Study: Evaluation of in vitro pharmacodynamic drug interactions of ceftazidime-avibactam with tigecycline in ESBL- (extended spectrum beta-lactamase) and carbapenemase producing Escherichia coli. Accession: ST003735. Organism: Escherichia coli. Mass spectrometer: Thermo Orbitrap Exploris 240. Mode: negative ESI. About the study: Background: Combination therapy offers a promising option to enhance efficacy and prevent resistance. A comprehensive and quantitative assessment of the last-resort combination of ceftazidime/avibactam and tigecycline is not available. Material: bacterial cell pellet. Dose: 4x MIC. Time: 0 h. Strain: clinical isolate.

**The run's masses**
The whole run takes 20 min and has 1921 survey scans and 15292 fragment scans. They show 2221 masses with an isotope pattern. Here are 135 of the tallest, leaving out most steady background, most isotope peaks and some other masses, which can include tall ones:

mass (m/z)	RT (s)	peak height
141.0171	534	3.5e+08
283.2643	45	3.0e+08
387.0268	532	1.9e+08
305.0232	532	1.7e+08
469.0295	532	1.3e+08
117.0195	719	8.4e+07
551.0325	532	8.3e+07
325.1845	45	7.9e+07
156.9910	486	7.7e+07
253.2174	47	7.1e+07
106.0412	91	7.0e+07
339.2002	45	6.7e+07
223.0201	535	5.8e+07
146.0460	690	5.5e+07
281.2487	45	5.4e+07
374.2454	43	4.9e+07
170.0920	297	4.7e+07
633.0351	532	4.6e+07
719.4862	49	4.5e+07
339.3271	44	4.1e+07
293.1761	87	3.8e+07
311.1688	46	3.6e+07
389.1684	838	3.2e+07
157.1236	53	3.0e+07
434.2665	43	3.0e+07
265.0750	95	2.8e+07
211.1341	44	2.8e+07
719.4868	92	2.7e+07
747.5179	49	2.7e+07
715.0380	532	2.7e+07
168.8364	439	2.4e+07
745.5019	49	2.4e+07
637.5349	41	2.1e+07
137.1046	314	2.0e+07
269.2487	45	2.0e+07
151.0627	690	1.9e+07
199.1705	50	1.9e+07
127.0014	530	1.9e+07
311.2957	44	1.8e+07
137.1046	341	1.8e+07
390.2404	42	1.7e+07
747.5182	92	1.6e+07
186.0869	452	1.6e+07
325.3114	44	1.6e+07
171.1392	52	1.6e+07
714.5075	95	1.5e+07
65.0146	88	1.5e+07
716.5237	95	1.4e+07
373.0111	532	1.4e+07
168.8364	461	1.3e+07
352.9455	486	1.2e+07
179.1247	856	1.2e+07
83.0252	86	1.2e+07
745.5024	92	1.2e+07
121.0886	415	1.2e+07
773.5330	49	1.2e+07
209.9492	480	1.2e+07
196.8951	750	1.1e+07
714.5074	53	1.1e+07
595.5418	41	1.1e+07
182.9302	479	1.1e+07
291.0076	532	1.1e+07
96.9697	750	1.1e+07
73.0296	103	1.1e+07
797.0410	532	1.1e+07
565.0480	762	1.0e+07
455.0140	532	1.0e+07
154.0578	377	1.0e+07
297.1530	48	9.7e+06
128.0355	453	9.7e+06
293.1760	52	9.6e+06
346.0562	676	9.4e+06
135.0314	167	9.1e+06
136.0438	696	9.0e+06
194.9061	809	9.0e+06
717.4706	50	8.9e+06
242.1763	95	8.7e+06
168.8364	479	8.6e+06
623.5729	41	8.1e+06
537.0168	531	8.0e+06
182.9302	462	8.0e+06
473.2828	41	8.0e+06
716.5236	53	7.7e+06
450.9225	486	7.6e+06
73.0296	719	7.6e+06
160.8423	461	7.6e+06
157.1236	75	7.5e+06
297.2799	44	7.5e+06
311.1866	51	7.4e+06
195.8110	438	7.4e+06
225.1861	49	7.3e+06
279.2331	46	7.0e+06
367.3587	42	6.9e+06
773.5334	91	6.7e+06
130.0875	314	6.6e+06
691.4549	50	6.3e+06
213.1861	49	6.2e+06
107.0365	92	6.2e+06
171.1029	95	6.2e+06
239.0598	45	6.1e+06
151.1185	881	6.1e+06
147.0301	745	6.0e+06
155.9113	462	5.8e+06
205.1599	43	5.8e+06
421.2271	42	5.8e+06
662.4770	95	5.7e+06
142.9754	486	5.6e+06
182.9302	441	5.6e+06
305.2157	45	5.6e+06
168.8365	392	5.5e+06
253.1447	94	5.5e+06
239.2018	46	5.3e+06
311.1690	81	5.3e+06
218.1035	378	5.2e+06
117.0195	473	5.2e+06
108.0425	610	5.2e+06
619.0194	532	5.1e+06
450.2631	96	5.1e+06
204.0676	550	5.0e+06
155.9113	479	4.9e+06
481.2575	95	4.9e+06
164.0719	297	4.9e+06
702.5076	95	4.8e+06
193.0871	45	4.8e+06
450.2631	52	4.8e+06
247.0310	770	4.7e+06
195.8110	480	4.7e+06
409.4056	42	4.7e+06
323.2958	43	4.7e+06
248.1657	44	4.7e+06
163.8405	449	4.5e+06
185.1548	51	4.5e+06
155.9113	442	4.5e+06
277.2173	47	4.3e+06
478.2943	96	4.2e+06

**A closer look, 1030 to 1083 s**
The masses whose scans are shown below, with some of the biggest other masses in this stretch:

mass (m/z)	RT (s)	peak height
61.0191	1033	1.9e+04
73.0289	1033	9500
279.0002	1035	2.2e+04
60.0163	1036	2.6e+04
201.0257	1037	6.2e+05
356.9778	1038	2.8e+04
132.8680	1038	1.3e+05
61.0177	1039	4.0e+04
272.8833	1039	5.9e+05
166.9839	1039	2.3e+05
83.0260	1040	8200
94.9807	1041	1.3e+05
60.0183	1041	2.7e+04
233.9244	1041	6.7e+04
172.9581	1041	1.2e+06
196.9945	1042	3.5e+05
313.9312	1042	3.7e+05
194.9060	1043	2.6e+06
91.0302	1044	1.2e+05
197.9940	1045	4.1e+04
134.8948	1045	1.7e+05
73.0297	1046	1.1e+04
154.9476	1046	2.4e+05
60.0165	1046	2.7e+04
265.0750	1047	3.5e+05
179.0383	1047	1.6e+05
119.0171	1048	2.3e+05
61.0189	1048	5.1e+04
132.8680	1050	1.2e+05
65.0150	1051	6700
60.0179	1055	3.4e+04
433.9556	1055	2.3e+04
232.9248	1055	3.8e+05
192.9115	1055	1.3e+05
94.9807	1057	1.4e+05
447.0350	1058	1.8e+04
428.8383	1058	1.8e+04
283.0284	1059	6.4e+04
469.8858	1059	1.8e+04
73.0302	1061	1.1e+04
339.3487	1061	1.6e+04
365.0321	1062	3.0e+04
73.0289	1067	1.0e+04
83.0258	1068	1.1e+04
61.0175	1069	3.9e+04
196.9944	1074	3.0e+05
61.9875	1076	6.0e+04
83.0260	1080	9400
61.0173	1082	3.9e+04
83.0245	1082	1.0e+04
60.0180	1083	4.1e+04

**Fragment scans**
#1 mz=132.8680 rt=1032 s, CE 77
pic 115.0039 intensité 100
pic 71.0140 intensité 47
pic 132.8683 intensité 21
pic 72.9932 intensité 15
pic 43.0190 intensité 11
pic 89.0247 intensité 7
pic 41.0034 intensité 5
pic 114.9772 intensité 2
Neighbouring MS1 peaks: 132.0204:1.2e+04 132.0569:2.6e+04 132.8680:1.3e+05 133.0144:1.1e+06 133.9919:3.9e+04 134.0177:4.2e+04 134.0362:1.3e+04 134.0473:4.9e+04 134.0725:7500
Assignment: Unassigned. The spectrum may be mixed.

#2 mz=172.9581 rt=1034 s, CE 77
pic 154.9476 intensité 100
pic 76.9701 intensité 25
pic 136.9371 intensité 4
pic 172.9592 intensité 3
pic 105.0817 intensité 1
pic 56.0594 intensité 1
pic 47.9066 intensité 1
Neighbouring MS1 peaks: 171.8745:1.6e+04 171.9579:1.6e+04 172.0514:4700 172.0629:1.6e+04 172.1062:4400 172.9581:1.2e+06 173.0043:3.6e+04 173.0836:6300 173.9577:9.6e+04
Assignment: Formula candidates: C5H2ClN2OS- 0.54. The first would be C5H3ClN2OS as [M-H]-. Mass differences fit H2O to 154.9476.

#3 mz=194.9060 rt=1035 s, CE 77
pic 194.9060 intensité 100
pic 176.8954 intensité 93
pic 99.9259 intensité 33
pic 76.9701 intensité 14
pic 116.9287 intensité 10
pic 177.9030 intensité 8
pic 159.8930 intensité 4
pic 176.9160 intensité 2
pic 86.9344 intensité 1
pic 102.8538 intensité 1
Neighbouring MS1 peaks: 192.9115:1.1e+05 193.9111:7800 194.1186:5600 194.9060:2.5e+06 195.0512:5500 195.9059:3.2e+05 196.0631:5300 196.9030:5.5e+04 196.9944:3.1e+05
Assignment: Reads as inorganic or metal-containing ion. (p = 0.80)

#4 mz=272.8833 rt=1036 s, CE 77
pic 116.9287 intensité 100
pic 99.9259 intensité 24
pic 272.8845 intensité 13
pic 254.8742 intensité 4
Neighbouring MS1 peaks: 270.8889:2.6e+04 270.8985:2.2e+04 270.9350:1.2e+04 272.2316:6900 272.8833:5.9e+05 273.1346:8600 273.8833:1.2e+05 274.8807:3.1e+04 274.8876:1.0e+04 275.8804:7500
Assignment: Reads as inorganic or metal-containing ion. This scan alone may not settle the call. (p = 0.78)

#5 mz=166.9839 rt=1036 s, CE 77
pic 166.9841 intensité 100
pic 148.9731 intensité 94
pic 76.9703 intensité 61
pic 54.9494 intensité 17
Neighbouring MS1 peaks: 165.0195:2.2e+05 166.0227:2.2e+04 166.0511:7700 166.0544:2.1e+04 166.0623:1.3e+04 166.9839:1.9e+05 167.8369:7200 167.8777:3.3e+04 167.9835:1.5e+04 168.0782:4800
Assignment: Ion formula probably C4H7O3S2-. This scan alone may not settle the call. (p = 0.84).
Fragment ions: 166.9841 C4H7O3S2- (precursor); 148.9731 C4H5O2S2- (loss of H2O); 76.9703 CHO2S- (loss of C3H6OS)

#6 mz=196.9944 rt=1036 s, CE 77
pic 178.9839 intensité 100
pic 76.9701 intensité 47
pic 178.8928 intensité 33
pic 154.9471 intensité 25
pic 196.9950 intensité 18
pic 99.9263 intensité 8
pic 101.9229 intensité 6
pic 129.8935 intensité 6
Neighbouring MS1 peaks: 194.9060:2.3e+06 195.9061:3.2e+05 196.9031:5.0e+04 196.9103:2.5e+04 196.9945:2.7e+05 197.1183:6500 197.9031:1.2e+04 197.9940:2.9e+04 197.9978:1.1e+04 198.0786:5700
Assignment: Reads as inorganic or metal-containing ion. (p = 0.80)

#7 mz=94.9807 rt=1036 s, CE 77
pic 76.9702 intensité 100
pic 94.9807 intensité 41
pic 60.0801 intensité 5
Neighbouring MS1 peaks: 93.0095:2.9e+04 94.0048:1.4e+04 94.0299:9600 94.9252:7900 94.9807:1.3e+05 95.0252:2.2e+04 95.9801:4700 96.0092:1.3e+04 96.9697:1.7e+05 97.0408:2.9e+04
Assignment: CH3O3S-; most likely CH4O3S as [M-H]-. No structure assigned. This scan alone may not settle the call. (p = 0.72).
Structure candidates for CH4O3S [M-H]-, most likely first: Methanesulfonic acid, CS(=O)(=O)O, p=29%; C=S(=O)(O)O, p=5%; hydroxymethanesulfinic acid, O=S(O)CO, p=3%; other, p=63%
Fragment ions: 94.9807 CH3O3S- (precursor); 76.9702 CHO2S- (loss of H2O)

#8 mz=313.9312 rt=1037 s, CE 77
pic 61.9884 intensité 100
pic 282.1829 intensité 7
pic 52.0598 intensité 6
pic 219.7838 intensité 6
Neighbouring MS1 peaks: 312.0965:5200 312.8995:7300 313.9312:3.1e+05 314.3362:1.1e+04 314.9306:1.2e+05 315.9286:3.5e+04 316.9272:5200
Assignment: Reads as inorganic or metal-containing ion. This scan alone may not settle the call. (p = 0.78)

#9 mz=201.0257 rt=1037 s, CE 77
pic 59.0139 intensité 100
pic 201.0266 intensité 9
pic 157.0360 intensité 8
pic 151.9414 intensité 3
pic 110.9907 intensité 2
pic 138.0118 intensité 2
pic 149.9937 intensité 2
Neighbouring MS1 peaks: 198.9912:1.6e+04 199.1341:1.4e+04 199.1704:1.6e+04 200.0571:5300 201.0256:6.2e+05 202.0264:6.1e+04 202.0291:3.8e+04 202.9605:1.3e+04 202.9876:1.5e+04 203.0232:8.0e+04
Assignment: Formula candidates: C5H13O4S2- 0.26.

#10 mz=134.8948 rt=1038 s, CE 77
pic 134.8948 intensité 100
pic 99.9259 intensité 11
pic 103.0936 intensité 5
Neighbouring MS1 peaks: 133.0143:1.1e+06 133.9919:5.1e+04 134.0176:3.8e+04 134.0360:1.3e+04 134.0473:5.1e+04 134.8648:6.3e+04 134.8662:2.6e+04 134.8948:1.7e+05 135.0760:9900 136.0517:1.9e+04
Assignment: Reads as inorganic or metal-containing ion. This scan alone may not settle the call. (p = 0.78)

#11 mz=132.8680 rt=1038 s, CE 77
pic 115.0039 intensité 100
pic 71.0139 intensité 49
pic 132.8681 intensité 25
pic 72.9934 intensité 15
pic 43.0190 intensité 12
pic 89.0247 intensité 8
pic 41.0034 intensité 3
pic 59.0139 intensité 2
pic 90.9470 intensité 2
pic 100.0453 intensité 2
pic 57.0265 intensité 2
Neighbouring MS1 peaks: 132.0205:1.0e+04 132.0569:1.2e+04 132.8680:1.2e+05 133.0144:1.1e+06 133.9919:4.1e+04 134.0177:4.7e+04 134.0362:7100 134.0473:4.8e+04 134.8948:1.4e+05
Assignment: No annotation. The spectrum may be mixed.

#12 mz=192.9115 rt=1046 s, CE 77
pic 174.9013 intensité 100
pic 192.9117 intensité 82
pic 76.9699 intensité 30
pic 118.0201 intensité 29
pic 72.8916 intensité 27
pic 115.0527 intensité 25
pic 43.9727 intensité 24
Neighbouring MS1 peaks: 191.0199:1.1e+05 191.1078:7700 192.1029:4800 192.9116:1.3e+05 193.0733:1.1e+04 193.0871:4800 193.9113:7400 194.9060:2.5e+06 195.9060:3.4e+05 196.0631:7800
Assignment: Reads as inorganic or metal-containing ion. (p = 0.65)

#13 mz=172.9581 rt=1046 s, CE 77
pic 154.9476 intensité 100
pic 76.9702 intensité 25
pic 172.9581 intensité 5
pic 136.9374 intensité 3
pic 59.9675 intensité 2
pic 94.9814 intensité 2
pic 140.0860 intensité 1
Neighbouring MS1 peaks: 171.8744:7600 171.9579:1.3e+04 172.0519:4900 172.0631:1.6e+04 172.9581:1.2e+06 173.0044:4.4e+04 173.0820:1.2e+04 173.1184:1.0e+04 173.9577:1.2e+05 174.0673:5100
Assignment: Ion formula probably C2H5O5S2-. Another ion of the same compound would help confirm this. (p = 0.89).
Fragment ions: 172.9581 C2H5O5S2- (precursor); 154.9476 C2H3O4S2- (loss of H2O); 76.9702 CHO2S- (loss of CH4O3S)

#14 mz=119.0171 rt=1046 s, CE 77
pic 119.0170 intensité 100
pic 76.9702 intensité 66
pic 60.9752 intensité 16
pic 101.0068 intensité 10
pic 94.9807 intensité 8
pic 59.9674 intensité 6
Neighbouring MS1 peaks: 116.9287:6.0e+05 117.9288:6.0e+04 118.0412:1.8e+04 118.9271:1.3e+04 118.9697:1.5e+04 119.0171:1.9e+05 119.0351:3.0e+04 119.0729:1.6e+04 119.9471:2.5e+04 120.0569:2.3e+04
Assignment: Ion formula probably C4H7O2S-. (p = 0.51). Class: Sulfonyls.
Fragment ions: 119.0170 C4H7O2S- (precursor); 101.0068 C4H5OS- (loss of H2O); 76.9702 CHO2S- (loss of C3H6); 60.9752 CHOS- (loss of C3H6O)

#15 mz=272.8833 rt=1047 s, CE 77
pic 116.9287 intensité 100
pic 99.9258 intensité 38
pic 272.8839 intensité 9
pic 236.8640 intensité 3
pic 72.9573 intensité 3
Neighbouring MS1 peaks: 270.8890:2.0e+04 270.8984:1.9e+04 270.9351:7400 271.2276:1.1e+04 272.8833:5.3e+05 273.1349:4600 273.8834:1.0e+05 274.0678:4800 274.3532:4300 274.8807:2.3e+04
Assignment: Reads as inorganic or metal-containing ion. This scan alone may not settle the call. (p = 0.78)

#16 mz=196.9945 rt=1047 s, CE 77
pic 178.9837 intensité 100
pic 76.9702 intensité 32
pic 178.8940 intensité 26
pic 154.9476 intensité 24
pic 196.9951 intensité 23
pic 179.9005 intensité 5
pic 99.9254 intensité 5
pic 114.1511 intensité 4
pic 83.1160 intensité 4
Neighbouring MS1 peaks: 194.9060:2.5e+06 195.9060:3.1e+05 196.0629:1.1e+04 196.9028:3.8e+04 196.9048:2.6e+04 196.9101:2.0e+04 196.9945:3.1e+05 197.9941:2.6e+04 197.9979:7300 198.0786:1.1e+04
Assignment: Reads as inorganic or metal-containing ion. (p = 0.80)

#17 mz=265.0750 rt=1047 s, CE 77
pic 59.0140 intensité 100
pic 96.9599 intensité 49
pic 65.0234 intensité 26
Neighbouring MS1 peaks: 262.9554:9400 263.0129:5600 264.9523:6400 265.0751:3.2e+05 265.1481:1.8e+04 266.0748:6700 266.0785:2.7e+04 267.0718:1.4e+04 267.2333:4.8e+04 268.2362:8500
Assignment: Ion formula probably C10H17O6S-. (p = 0.83).
Fragment ions: 96.9599 HO4S- (loss of C10H16O2); 59.0140 C2H3O2-

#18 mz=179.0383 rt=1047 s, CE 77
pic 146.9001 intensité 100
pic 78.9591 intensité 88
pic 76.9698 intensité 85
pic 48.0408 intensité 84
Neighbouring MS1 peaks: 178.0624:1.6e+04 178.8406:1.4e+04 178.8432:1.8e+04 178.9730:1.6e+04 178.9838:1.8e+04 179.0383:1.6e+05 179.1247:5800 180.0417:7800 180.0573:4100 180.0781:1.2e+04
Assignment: Ion formula probably C6H11O4S-. This scan alone may not settle the call. Some main peaks are unassigned, so the spectrum may be mixed.

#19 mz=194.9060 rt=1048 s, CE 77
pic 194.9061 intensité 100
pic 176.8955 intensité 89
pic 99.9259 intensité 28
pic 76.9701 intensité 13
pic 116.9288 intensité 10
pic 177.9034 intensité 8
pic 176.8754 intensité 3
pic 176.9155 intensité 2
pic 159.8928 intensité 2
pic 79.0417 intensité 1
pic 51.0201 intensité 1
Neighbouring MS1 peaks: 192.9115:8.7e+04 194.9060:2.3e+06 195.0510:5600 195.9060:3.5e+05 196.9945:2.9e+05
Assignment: Reads as inorganic or metal-containing ion. (p = 0.80)

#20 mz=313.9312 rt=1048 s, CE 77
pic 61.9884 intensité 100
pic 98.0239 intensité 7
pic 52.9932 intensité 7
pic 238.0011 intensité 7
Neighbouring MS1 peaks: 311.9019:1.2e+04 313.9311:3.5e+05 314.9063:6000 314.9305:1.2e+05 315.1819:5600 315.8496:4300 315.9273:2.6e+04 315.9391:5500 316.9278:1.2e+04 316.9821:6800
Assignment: Reads as inorganic or metal-containing ion. This scan alone may not settle the call. (p = 0.78)

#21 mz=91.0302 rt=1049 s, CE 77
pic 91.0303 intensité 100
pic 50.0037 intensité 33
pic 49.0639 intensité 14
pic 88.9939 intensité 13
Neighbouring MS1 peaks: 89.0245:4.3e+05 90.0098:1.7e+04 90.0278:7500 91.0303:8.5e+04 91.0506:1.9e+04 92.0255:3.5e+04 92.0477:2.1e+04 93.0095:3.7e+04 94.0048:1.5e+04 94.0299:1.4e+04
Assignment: C5H3N2-; most likely C5H4N2 as [M-H]-. No structure assigned. (p = 0.88).
Structure candidates for C5H4N2 [M-H]-, most likely first: Pyrrole-2-carbonitrile, N#Cc1ccc[nH]1, p=37%; 1H-pyrrole-3-carbonitrile, N#Cc1cc[nH]c1, p=5%; other, p=58%
Fragment ions: 91.0303 C5H3N2- (precursor); 50.0037 C3N- (loss of C2H3N)

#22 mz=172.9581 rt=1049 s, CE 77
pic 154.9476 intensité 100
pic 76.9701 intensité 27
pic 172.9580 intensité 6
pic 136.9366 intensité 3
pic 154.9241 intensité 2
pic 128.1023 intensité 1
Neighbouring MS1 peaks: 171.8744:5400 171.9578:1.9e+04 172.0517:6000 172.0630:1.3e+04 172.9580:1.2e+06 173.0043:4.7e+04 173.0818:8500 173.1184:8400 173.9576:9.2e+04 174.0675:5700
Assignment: Ion formula probably C2H5O5S2-. Another ion of the same compound would help confirm this. (p = 0.86).
Fragment ions: 172.9580 C2H5O5S2- (precursor); 154.9476 C2H3O4S2- (loss of H2O); 76.9701 CHO2S- (loss of CH4O3S)

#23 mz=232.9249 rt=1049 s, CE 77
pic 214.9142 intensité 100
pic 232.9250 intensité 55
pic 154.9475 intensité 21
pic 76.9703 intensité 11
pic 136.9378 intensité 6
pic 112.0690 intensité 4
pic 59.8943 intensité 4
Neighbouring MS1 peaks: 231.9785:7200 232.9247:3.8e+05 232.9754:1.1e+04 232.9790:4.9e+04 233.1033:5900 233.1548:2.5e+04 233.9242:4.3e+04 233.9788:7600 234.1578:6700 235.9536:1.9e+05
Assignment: Reads as inorganic or metal-containing ion. (p = 0.80)

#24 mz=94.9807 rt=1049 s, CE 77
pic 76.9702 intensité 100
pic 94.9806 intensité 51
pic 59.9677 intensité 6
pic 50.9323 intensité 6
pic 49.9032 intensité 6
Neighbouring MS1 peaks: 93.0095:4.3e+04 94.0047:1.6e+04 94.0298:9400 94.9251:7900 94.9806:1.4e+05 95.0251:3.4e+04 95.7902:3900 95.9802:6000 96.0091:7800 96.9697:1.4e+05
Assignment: CH3O3S-; most likely CH4O3S as [M-H]-. No structure assigned. This scan alone may not settle the call. (p = 0.78).
Structure candidates for CH4O3S [M-H]-, most likely first: Methanesulfonic acid, CS(=O)(=O)O, p=29%; C=S(=O)(O)O, p=5%; hydroxymethanesulfinic acid, O=S(O)CO, p=3%; other, p=63%
Fragment ions: 94.9806 CH3O3S- (precursor); 76.9702 CHO2S- (loss of H2O)

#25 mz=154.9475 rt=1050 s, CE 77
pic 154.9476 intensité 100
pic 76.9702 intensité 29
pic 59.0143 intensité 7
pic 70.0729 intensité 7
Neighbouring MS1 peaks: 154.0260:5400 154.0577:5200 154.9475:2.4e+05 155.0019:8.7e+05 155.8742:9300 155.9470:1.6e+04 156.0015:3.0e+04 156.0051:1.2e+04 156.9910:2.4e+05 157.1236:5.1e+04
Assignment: Composition C2H3O4S2-; not identified further. This scan alone may not settle the call. (p = 0.90) The spectrum may be mixed.
Fragment ions: 154.9476 C2H3O4S2- (precursor); 76.9702 CHO2S- (loss of CH2O2S); 59.0143 C2H3O2- (loss of O2S2)

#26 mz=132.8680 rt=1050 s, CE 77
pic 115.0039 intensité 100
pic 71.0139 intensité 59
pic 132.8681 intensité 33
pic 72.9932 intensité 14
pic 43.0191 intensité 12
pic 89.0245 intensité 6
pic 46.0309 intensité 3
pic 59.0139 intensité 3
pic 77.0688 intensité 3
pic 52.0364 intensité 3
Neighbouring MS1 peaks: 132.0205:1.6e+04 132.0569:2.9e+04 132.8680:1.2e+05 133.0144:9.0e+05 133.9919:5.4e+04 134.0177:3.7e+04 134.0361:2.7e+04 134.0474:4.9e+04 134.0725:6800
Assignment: Not annotated. The spectrum may be mixed.

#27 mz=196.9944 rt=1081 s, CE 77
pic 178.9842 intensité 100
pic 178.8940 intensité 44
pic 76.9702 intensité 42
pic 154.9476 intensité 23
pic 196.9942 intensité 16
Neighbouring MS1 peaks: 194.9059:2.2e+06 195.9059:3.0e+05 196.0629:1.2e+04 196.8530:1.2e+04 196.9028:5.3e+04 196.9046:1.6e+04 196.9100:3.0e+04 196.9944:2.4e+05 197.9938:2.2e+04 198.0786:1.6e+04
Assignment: Reads as inorganic or metal-containing ion. (p = 0.80)

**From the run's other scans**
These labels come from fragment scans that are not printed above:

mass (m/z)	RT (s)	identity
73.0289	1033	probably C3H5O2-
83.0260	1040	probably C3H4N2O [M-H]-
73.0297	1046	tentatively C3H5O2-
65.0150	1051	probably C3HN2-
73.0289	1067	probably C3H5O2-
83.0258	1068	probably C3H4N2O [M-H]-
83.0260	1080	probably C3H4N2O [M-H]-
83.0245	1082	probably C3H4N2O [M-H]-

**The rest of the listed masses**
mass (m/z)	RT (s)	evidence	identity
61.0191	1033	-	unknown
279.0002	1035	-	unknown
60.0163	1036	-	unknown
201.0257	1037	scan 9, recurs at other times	unknown (perhaps background, or a peak's tail)
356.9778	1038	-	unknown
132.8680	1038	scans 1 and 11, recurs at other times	unknown (perhaps background, or a peak's tail)
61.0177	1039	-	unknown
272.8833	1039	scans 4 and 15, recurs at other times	probably an inorganic or metal-containing ion (perhaps background, or a peak's tail)
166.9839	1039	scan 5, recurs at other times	tentatively C4H7O3S2- (perhaps background, or a peak's tail)
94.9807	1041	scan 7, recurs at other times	probably CH4O3S [M-H]- (perhaps background, or a peak's tail)
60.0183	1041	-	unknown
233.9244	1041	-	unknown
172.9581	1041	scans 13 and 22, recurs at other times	tentatively C2H5O5S2- (perhaps background, or a peak's tail)
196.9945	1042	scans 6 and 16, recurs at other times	probably an inorganic or metal-containing ion (perhaps background, or a peak's tail)
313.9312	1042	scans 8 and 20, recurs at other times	probably an inorganic or metal-containing ion (perhaps background, or a peak's tail)
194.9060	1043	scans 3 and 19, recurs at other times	probably an inorganic or metal-containing ion (perhaps background, or a peak's tail)
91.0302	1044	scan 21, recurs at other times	probably C5H4N2 [M-H]- (perhaps background, or a peak's tail)
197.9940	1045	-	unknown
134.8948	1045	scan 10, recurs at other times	probably an inorganic or metal-containing ion (perhaps background, or a peak's tail)
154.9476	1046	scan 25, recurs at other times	probably C2H3O4S2- (the spectrum may be mixed) (perhaps background, or a peak's tail)
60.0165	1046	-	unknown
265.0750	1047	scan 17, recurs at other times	tentatively C10H17O6S- (perhaps background, or a peak's tail)
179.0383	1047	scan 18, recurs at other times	tentatively C6H11O4S- (the spectrum may be mixed) (perhaps background, or a peak's tail)
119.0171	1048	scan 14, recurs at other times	tentatively C4H7O2S- (perhaps background, or a peak's tail)
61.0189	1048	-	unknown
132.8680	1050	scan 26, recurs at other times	unknown (perhaps background, or a peak's tail)
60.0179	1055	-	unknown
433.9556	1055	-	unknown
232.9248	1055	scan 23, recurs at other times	probably an inorganic or metal-containing ion (perhaps background, or a peak's tail)
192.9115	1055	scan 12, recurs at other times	probably an inorganic or metal-containing ion (perhaps background, or a peak's tail)
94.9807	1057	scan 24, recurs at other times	probably CH4O3S [M-H]- (perhaps background, or a peak's tail)
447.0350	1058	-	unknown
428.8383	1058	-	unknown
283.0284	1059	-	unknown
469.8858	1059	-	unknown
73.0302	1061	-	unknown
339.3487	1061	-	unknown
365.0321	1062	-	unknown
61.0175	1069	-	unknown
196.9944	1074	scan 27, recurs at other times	probably an inorganic or metal-containing ion (perhaps background, or a peak's tail)
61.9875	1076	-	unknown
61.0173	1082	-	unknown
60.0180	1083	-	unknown